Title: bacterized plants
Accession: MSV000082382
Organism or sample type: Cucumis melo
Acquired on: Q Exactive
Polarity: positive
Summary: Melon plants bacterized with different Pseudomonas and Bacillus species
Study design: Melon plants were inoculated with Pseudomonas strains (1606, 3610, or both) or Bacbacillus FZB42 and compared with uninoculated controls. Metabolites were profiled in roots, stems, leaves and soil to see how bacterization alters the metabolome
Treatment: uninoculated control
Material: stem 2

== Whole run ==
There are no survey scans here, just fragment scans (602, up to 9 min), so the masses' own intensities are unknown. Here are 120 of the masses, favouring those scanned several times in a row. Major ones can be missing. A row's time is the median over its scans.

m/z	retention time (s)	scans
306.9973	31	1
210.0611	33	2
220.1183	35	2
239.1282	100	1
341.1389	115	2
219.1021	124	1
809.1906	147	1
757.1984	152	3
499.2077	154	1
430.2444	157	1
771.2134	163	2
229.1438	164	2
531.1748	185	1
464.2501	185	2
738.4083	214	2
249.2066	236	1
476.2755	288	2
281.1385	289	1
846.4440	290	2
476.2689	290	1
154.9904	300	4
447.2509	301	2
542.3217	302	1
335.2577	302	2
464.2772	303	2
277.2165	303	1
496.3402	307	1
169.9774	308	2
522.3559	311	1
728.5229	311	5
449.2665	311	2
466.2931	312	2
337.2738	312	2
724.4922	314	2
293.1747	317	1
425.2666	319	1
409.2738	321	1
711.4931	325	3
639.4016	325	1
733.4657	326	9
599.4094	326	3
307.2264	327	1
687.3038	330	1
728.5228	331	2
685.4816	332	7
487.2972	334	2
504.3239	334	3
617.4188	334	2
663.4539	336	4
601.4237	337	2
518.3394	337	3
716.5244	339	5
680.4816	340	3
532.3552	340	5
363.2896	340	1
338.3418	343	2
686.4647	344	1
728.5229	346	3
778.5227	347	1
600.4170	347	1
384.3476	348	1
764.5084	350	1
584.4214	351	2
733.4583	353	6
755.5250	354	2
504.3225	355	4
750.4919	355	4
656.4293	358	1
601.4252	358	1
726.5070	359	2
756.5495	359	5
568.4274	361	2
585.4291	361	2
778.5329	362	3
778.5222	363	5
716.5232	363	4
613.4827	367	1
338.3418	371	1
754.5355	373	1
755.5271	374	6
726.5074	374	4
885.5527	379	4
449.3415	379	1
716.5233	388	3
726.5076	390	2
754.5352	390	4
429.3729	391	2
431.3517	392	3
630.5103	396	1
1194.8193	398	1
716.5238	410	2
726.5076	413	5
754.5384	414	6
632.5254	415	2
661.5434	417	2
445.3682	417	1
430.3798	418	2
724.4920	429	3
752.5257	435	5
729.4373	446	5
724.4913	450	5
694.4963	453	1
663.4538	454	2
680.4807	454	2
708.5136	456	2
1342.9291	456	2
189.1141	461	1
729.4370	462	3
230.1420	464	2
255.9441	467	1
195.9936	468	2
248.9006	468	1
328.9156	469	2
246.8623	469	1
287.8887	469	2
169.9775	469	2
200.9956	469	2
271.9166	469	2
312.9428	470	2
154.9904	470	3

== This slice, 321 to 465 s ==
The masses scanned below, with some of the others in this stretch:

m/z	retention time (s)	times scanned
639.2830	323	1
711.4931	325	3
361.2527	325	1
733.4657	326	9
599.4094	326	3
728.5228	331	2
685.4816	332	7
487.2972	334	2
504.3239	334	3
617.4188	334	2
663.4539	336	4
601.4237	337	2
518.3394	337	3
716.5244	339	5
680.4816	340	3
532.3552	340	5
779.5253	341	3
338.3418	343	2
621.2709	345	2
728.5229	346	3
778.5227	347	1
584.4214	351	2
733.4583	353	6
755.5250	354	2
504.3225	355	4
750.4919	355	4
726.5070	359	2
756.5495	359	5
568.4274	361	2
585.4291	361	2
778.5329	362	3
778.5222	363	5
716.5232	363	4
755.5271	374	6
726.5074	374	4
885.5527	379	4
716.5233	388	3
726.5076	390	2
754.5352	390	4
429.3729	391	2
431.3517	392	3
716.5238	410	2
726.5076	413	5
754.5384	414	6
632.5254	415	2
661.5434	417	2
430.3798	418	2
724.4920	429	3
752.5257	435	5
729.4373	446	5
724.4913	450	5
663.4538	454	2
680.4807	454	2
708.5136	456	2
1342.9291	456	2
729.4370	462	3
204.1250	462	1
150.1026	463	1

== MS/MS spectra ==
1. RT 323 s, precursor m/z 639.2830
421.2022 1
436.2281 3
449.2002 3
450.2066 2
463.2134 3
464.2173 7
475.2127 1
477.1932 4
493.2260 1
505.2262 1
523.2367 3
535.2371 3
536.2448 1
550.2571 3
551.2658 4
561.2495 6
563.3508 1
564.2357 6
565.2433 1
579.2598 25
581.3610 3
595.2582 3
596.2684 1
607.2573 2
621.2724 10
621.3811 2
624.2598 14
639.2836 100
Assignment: Ion C36H39N4O7+, likely [M+H]+ of C36H38N4O7; structure open. (p = 0.92). Class: Tetrapyrroles and derivatives.
Assigned peaks:
436.2281 C30H30NO2+
449.2002 C33H25N2+
450.2066 C30H28NO3+
464.2173 C26H30N3O5+
523.2367 C33H33NO5+•
535.2371 C34H33NO5+•
551.2658 C33H35N4O4+ loss of C3H4O3
561.2495 C34H33N4O4+ loss of C2H6O3
564.2357 C33H32N4O5+•
565.2433 C33H33N4O5+ loss of C3H6O2
579.2598 C34H35N4O5+ loss of C2H4O2
607.2573 C35H35N4O6+ loss of CH4O
621.2724 C36H37N4O6+ loss of H2O
624.2598 C35H36N4O7+•
639.2836 C36H39N4O7+ precursor

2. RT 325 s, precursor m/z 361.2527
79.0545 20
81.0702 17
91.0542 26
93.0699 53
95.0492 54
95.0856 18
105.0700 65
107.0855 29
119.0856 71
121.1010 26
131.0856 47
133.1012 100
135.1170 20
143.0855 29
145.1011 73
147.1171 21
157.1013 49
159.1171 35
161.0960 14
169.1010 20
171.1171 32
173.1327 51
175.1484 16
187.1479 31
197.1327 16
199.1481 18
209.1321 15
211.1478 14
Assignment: Level 4: C21H38O2 | [M+K]+.
Assigned peaks:
79.0545 C6H7+
81.0702 C6H9+
91.0542 C7H7+
93.0699 C7H9+
95.0492 C6H7O+
95.0856 C7H11+
105.0700 C8H9+
107.0855 C8H11+
119.0856 C9H11+
121.1010 C9H13+
131.0856 C10H11+
133.1012 C10H13+
135.1170 C10H15+
145.1011 C11H13+
147.1171 C11H15+
159.1171 C12H15+
173.1327 C13H17+
175.1484 C13H19+
187.1479 C14H19+

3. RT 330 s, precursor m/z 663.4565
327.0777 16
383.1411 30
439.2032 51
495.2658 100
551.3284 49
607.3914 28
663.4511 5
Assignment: Level 2: Tris(2,4-di-tert-butylphenyl)phosphate | C42H63O4P | [M+H]+ | CC(C)(C)c1ccc(OP(=O)(Oc2ccc(C(C)(C)C)cc2C(C)(C)C)Oc2ccc(C(C)(C)C)cc2C(C)(C)C)c(C(C)(C)C)c1.
Assigned peaks:
383.1411 C22H24O4P+
439.2032 C26H32O4P+
495.2658 C30H40O4P+
551.3284 C34H48O4P+
607.3914 C38H56O4P+ loss of C4H8
663.4511 C42H64O4P+ precursor

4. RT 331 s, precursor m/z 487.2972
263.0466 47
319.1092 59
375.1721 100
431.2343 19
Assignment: [M+H]+ of C29H43O4P; best candidate, uncertain: CC(C)(C)c1cc2c(c(C(C)(C)C)c1)OP(=O)(O)Oc1c(cc(C(C)(C)C)cc1C(C)(C)C)C2. (p = 0.54).
Possible structures for C29H43O4P [M+H]+ (probability):
54% CC(C)(C)c1cc2c(c(C(C)(C)C)c1)OP(=O)(O)Oc1c(cc(C(C)(C)C)cc1C(C)(C)C)C2
4% CC(C)(C)c1ccc2c(C(C)(C)C)c1Cc1c(C(C)(C)C)ccc(c1C(C)(C)C)OP(=O)(O)O2
4% COP1(=O)Oc2c(cc(C(C)(C)C)cc2C(C)(C)C)-c2cc(C(C)(C)C)cc(C(C)(C)C)c2O1
4% CC(C)(C)c1cc2c(c(C(C)(C)C)c1)Cc1c(cc(C(C)(C)C)cc1C(C)(C)C)OP(=O)(O)O2
34% other
Assigned peaks:
263.0466 C13H12O4P+
319.1092 C17H20O4P+
375.1721 C21H28O4P+
431.2343 C25H36O4P+ loss of C4H8

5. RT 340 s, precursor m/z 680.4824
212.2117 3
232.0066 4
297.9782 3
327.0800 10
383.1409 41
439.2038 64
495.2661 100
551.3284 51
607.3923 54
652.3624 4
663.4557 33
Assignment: Appears at about the same time as scan 3, and together they fit one molecule, C42H63O4P, as [M+H]+ there and [M+NH4]+ here. [M+NH4]+ of C42H63O4P, probably Tris(2,4-di-tert-butylphenyl)phosphate, CC(C)(C)c1ccc(OP(=O)(Oc2ccc(C(C)(C)C)cc2C(C)(C)C)Oc2ccc(C(C)(C)C)cc2C(C)(C)C)c(C(C)(C)C)c1. (p = 0.84).
Possible structures for C42H63O4P [M+NH4]+ (probability):
84% Tris(2,4-di-tert-butylphenyl)phosphate, CC(C)(C)c1ccc(OP(=O)(Oc2ccc(C(C)(C)C)cc2C(C)(C)C)Oc2ccc(C(C)(C)C)cc2C(C)(C)C)c(C(C)(C)C)c1
16% other
Assigned peaks:
383.1409 C22H24O4P+
439.2038 C26H32O4P+
495.2661 C30H40O4P+
551.3284 C34H48O4P+
607.3923 C38H56O4P+ loss of C4H11N
663.4557 C42H64O4P+ loss of NH3

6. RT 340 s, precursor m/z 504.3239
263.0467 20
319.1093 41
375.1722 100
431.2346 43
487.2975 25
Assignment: Comes out with scan 4, and together they fit one molecule, C29H43O4P, as [M+H]+ there and [M+NH4]+ here. [M+NH4]+ of C29H43O4P; best candidate, uncertain: CC(C)(C)c1cc2c(c(C(C)(C)C)c1)OP(=O)(O)Oc1c(cc(C(C)(C)C)cc1C(C)(C)C)C2. (p = 0.63).
Possible structures for C29H43O4P [M+NH4]+ (probability):
63% CC(C)(C)c1cc2c(c(C(C)(C)C)c1)OP(=O)(O)Oc1c(cc(C(C)(C)C)cc1C(C)(C)C)C2
37% other
Assigned peaks:
263.0467 C13H12O4P+
319.1093 C17H20O4P+
375.1722 C21H28O4P+
431.2346 C25H36O4P+ loss of C4H11N
487.2975 C29H44O4P+ loss of NH3

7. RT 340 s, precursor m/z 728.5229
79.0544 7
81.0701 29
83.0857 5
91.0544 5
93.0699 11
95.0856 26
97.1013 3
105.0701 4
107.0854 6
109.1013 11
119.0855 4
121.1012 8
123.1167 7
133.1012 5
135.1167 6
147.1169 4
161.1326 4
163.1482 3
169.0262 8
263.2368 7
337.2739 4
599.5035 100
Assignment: Likely CCCCCC=CCC=CCCCCCCCC(=O)OCC(COP(=O)(O)OC)OC(=O)CCCCCCCC=CCC=CCCCCC or a close isomer (C40H71O8P, [M+NH4]+). (p = 0.74).
Assigned peaks:
79.0544 C6H7+
81.0701 C6H9+
83.0857 C6H11+
91.0544 C7H7+
93.0699 C7H9+
95.0856 C7H11+
107.0854 C8H11+
109.1013 C8H13+
121.1012 C9H13+
123.1167 C9H15+
133.1012 C10H13+
135.1167 C10H15+
169.0262 C4H10O5P+
263.2368 C18H31O+
337.2739 C21H37O3+
599.5035 C39H67O4+

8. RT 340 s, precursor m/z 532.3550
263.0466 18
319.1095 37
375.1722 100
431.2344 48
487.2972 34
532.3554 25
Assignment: Mass differences fit C2H7N to 487.2972. Formula candidates: C31H51NO4P+ 0.38.

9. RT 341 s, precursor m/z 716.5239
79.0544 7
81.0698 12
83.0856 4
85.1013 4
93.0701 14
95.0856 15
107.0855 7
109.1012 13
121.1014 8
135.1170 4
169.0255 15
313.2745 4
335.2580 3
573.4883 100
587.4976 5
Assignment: Ion C39H75NO8P+, likely [M+NH4]+ of C39H71O8P; structure open. (p = 0.98).
Assigned peaks:
79.0544 C6H7+
81.0698 C6H9+
85.1013 C6H13+
93.0701 C7H9+
95.0856 C7H11+
107.0855 C8H11+
109.1012 C8H13+
121.1014 C9H13+
169.0255 C4H10O5P+
573.4883 C37H65O4+

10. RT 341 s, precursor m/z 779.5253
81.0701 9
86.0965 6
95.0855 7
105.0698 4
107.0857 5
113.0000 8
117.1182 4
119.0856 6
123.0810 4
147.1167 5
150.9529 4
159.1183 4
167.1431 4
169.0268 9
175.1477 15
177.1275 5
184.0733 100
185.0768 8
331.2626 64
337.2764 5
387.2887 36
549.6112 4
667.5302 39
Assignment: Low-mass fragments fit 119.0856 C9H11+, 95.0855 C7H11+, 86.0965 C5H12N+, 81.0701 C6H9+.

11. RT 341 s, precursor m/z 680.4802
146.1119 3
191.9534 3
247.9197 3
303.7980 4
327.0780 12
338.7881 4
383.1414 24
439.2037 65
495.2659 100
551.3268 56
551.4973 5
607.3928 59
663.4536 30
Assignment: Appears at about the same time as scan 3, and together they fit one molecule, C42H63O4P, as [M+H]+ there and [M+NH4]+ here. [M+NH4]+ of C42H63O4P, probably Tris(2,4-di-tert-butylphenyl)phosphate, CC(C)(C)c1ccc(OP(=O)(Oc2ccc(C(C)(C)C)cc2C(C)(C)C)Oc2ccc(C(C)(C)C)cc2C(C)(C)C)c(C(C)(C)C)c1. (p = 0.84).
Possible structures for C42H63O4P [M+NH4]+ (probability):
84% Tris(2,4-di-tert-butylphenyl)phosphate, CC(C)(C)c1ccc(OP(=O)(Oc2ccc(C(C)(C)C)cc2C(C)(C)C)Oc2ccc(C(C)(C)C)cc2C(C)(C)C)c(C(C)(C)C)c1
16% other
Assigned peaks:
327.0780 C18H16O4P+
383.1414 C22H24O4P+
439.2037 C26H32O4P+
495.2659 C30H40O4P+
551.3268 C34H48O4P+
607.3928 C38H56O4P+ loss of C4H11N
663.4536 C42H64O4P+ loss of NH3

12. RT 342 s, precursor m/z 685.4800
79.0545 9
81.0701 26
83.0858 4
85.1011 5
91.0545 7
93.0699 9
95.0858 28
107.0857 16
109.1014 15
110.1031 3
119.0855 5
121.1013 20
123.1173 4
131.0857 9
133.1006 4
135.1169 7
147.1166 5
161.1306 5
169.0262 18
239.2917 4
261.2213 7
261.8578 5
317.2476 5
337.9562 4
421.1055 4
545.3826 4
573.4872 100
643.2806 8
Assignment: [M+H]+ of C38H69O8P; a weak lead is CCC=CCC=CCC=CCCCCCCCC(=O)OC(COC(=O)CCCCCCCCCCCCCCC)COP(=O)(O)OC or something close to it. (p = 0.55).
Assigned peaks:
79.0545 C6H7+
81.0701 C6H9+
83.0858 C6H11+
85.1011 C6H13+
91.0545 C7H7+
93.0699 C7H9+
95.0858 C7H11+
107.0857 C8H11+
109.1014 C8H13+
119.0855 C9H11+
121.1013 C9H13+
123.1173 C9H15+
131.0857 C10H11+
133.1006 C10H13+
135.1169 C10H15+
147.1166 C11H15+
169.0262 C4H10O5P+
261.2213 C18H29O+
317.2476 C21H33O2+
573.4872 C37H65O4+

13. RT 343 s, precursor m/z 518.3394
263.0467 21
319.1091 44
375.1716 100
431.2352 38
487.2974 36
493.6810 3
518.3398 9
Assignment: Mass differences fit CH5N to 487.2974. Formula candidates: C30H49NO4P+ 0.35.

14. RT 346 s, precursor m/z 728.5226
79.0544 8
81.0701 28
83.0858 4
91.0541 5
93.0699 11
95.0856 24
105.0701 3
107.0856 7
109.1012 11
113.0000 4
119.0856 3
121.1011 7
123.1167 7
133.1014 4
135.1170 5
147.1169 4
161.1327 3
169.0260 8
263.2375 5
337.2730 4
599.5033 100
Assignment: Likely CCCCCC=CCC=CCCCCCCCC(=O)OCC(COP(=O)(O)OC)OC(=O)CCCCCCCC=CCC=CCCCCC or a close isomer (C40H71O8P, [M+NH4]+). (p = 0.74).
Assigned peaks:
79.0544 C6H7+
81.0701 C6H9+
91.0541 C7H7+
93.0699 C7H9+
95.0856 C7H11+
107.0856 C8H11+
109.1012 C8H13+
121.1011 C9H13+
123.1167 C9H15+
133.1014 C10H13+
135.1170 C10H15+
169.0260 C4H10O5P+
263.2375 C18H31O+
599.5033 C39H67O4+

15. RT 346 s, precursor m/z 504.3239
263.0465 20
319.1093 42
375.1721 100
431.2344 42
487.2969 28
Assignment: [M+NH4]+ of C29H43O4P; best candidate, uncertain: CC(C)(C)c1cc2c(c(C(C)(C)C)c1)OP(=O)(O)Oc1c(cc(C(C)(C)C)cc1C(C)(C)C)C2. (p = 0.63).
Possible structures for C29H43O4P [M+NH4]+ (probability):
63% CC(C)(C)c1cc2c(c(C(C)(C)C)c1)OP(=O)(O)Oc1c(cc(C(C)(C)C)cc1C(C)(C)C)C2
37% other
Assigned peaks:
263.0465 C13H12O4P+
319.1093 C17H20O4P+
375.1721 C21H28O4P+
431.2344 C25H36O4P+ loss of C4H11N
487.2969 C29H44O4P+ loss of NH3

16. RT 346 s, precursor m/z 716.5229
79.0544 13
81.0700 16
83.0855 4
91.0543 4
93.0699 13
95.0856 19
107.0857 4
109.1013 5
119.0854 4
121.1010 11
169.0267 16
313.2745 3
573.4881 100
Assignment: Ion C39H75NO8P+, likely [M+NH4]+ of C39H71O8P; structure open. (p = 0.99). Class: Glycerophospholipids.
Assigned peaks:
79.0544 C6H7+
81.0700 C6H9+
93.0699 C7H9+
95.0856 C7H11+
109.1013 C8H13+
121.1010 C9H13+
169.0267 C4H10O5P+
573.4881 C37H65O4+

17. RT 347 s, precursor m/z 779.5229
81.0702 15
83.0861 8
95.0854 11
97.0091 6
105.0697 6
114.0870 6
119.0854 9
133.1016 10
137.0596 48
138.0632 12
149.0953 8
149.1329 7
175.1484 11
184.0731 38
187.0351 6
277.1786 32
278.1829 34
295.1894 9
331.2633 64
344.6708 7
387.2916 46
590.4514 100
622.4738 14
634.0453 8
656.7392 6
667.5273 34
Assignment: Low-mass fragments fit 149.1329 C11H17+, 133.1016 C10H13+, 119.0854 C9H11+, 105.0697 C8H9+, 95.0854 C7H11+, 83.0861 C6H11+, 81.0702 C6H9+.

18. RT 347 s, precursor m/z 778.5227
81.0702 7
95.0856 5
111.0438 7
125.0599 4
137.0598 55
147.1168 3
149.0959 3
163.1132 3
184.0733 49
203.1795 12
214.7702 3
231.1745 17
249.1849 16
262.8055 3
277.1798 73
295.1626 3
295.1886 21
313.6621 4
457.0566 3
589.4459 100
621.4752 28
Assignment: Low-mass fragments fit 95.0856 C7H11+, 81.0702 C6H9+.

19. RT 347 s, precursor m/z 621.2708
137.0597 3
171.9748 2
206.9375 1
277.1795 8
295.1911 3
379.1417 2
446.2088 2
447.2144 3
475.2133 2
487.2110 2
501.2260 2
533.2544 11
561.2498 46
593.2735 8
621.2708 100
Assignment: Best ion formula, uncertain: C36H37N4O6+. (p = 0.64).
Assigned peaks:
137.0597 C8H9O2+
277.1795 C17H25O3+
446.2088 C26H28N3O4+
475.2133 C30H27N4O2+
533.2544 C33H33N4O3+ loss of C3H4O3
561.2498 C34H33N4O4+ loss of C2H4O2
593.2735 C35H37N4O5+ loss of CO
621.2708 C36H37N4O6+ precursor

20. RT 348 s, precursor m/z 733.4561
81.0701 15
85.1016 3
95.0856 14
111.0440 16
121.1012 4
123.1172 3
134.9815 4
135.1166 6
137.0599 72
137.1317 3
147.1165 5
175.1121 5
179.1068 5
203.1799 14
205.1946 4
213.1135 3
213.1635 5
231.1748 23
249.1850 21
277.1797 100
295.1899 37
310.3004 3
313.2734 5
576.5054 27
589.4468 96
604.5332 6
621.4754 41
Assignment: Low-mass fragments fit 147.1165 C11H15+, 135.1166 C10H15+, 111.0440 C6H7O2+, 95.0856 C7H11+, 81.0701 C6H9+. Formula candidates: C41H65O11+ 0.13.

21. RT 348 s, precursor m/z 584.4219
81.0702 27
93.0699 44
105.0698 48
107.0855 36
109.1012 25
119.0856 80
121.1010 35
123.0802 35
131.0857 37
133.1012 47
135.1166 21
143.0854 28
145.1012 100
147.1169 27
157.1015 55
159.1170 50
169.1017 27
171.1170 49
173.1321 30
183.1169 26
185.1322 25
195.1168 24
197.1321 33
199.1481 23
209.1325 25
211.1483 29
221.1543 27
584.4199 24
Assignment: Low-mass fragments fit 173.1321 C13H17+, 171.1170 C13H15+, 169.1017 C13H13+, 159.1170 C12H15+, 157.1015 C12H13+, 147.1169 C11H15+, 145.1012 C11H13+, 143.0854 C11H11+, 135.1166 C10H15+, 133.1012 C10H13+, 131.0857 C10H11+, 121.1010 C9H13+, 119.0856 C9H11+, 109.1012 C8H13+, 107.0855 C8H11+, 105.0698 C8H9+, 93.0699 C7H9+, 81.0702 C6H9+. Formula candidates: C38H54N3O2+ 0.25.

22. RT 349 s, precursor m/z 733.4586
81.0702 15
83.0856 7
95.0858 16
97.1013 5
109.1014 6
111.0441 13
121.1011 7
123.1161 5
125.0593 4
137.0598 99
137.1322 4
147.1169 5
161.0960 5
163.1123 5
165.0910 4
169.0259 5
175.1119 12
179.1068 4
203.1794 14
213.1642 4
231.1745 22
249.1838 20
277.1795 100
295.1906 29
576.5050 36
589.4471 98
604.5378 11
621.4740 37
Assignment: Low-mass fragments fit 163.1123 C11H15O+, 121.1011 C9H13+, 111.0441 C6H7O2+, 109.1014 C8H13+, 95.0858 C7H11+, 83.0856 C6H11+, 81.0702 C6H9+.

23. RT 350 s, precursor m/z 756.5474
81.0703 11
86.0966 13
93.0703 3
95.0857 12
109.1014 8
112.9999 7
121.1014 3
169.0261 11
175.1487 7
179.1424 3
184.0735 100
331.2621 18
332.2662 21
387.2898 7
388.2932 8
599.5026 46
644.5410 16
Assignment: Low-mass fragments fit 109.1014 C8H13+, 95.0857 C7H11+, 86.0966 C5H12N+, 81.0703 C6H9+.

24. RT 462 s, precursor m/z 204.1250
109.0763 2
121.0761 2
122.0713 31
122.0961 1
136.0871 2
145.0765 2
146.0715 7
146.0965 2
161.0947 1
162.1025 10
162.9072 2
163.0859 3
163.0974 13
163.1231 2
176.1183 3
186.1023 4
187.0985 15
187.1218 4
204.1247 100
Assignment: Ion formula C10H14N5+; adduct and structure open. (p = 0.99).
Assigned peaks:
109.0763 C6H9N2+ loss of C4H5N3
121.0761 C7H9N2+ loss of C3H5N3
122.0713 C6H8N3+ loss of C4H6N2
122.0961 C8H12N+ loss of C2H2N4
136.0871 C7H10N3+ loss of C3H4N2
145.0765 C9H9N2+ loss of CH5N3
146.0715 C8H8N3+ loss of C2H6N2
162.1025 C9H12N3+ loss of CH2N2
163.0974 C8H11N4+ loss of C2H3N
187.0985 C10H11N4+ loss of NH3
204.1247 C10H14N5+ precursor

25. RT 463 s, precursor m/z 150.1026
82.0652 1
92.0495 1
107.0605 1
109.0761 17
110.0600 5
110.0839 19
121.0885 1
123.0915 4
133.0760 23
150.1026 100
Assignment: Ion formula C8H12N3+; adduct and structure open. (p = 1.00).
Assigned peaks:
107.0605 C6H7N2+ loss of C2H5N
109.0761 C6H9N2+ loss of C2H3N
123.0915 C7H11N2+ loss of HCN
133.0760 C8H9N2+ loss of NH3
150.1026 C8H12N3+ precursor

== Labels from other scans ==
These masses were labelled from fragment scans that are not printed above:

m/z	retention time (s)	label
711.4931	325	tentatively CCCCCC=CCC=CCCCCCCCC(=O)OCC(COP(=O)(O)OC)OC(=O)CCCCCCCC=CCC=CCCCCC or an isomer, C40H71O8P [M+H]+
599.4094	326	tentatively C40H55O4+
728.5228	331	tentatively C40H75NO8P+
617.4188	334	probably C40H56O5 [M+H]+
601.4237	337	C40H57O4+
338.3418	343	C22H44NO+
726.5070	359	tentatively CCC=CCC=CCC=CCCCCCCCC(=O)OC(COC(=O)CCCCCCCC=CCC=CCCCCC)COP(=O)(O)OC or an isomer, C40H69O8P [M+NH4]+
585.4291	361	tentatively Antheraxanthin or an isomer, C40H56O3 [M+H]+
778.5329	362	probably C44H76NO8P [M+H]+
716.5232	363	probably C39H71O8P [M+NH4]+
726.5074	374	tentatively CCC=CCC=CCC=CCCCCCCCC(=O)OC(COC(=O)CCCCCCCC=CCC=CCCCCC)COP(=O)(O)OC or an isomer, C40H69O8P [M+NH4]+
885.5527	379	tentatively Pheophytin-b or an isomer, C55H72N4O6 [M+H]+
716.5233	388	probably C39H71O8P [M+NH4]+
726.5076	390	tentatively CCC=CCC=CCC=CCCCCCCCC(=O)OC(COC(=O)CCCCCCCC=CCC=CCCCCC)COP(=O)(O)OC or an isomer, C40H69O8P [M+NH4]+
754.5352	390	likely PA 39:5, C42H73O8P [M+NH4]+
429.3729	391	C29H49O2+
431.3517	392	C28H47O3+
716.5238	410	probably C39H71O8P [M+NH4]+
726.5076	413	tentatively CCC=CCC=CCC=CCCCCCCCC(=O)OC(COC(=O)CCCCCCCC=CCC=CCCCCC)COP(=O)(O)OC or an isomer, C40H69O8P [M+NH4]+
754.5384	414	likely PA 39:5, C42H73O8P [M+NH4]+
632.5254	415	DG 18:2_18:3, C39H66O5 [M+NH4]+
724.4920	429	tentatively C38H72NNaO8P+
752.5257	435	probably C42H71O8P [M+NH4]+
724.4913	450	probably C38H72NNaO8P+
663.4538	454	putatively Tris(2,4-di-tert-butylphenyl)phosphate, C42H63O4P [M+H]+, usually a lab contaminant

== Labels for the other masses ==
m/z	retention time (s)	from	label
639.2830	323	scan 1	probably C36H38N4O7 [M+H]+
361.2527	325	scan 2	probably C21H38O2 [M+K]+
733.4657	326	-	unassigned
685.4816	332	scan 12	tentatively CCC=CCC=CCC=CCCCCCCCC(=O)OC(COC(=O)CCCCCCCCCCCCCCC)COP(=O)(O)OC or an isomer, C38H69O8P [M+H]+
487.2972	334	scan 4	tentatively CC(C)(C)c1cc2c(c(C(C)(C)C)c1)OP(=O)(O)Oc1c(cc(C(C)(C)C)cc1C(C)(C)C)C2, C29H43O4P [M+H]+, usually a lab contaminant
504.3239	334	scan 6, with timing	probably [M+NH4]+ of the molecule that gives 487.2972 (C29H43O4P), usually a lab contaminant
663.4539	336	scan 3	putatively Tris(2,4-di-tert-butylphenyl)phosphate, C42H63O4P [M+H]+, usually a lab contaminant
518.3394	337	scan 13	unassigned
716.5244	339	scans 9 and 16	probably C39H71O8P [M+NH4]+
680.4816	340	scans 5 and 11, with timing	probably [M+NH4]+ of the molecule that gives 663.4539 (putatively Tris(2,4-di-tert-butylphenyl)phosphate), usually a lab contaminant
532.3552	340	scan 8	unassigned
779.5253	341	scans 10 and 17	unassigned
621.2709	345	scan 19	tentatively C36H37N4O6+
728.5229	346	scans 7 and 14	likely CCCCCC=CCC=CCCCCCCCC(=O)OCC(COP(=O)(O)OC)OC(=O)CCCCCCCC=CCC=CCCCCC or an isomer, C40H71O8P [M+NH4]+
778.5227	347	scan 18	unassigned
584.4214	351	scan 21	unassigned
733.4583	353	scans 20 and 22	unassigned
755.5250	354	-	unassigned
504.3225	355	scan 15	tentatively CC(C)(C)c1cc2c(c(C(C)(C)C)c1)OP(=O)(O)Oc1c(cc(C(C)(C)C)cc1C(C)(C)C)C2, C29H43O4P [M+NH4]+, usually a lab contaminant
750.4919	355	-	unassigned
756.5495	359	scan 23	unassigned
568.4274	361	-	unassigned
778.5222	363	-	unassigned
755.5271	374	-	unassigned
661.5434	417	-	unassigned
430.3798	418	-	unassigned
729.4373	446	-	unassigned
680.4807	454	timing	probably [M+NH4]+ of the molecule that gives 663.4538 (putatively Tris(2,4-di-tert-butylphenyl)phosphate), usually a lab contaminant
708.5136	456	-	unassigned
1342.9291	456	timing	probably [2M+NH4]+ of the molecule that gives 663.4538 (putatively Tris(2,4-di-tert-butylphenyl)phosphate), usually a lab contaminant
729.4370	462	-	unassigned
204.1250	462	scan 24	C10H14N5+
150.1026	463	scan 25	C8H12N3+

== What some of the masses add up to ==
- At 334 s, 2 masses probably come from one molecule, tentatively CC(C)(C)c1cc2c(c(C(C)(C)C)c1)OP(=O)(O)Oc1c(cc(C(C)(C)C)cc1C(C)(C)C)C2 (C29H43O4P), usually a lab contaminant: 487.2972 [M+H]+ and 504.3239 [M+NH4]+.
- At 336 s, 2 masses probably come from one molecule, putatively Tris(2,4-di-tert-butylphenyl)phosphate (C42H63O4P), usually a lab contaminant: 663.4539 [M+H]+ and 680.4816 [M+NH4]+.
- At 454 s, 3 masses probably come from one molecule, putatively Tris(2,4-di-tert-butylphenyl)phosphate (C42H63O4P), usually a lab contaminant: 663.4538 [M+H]+, 680.4807 [M+NH4]+ and 1342.9291 [2M+NH4]+.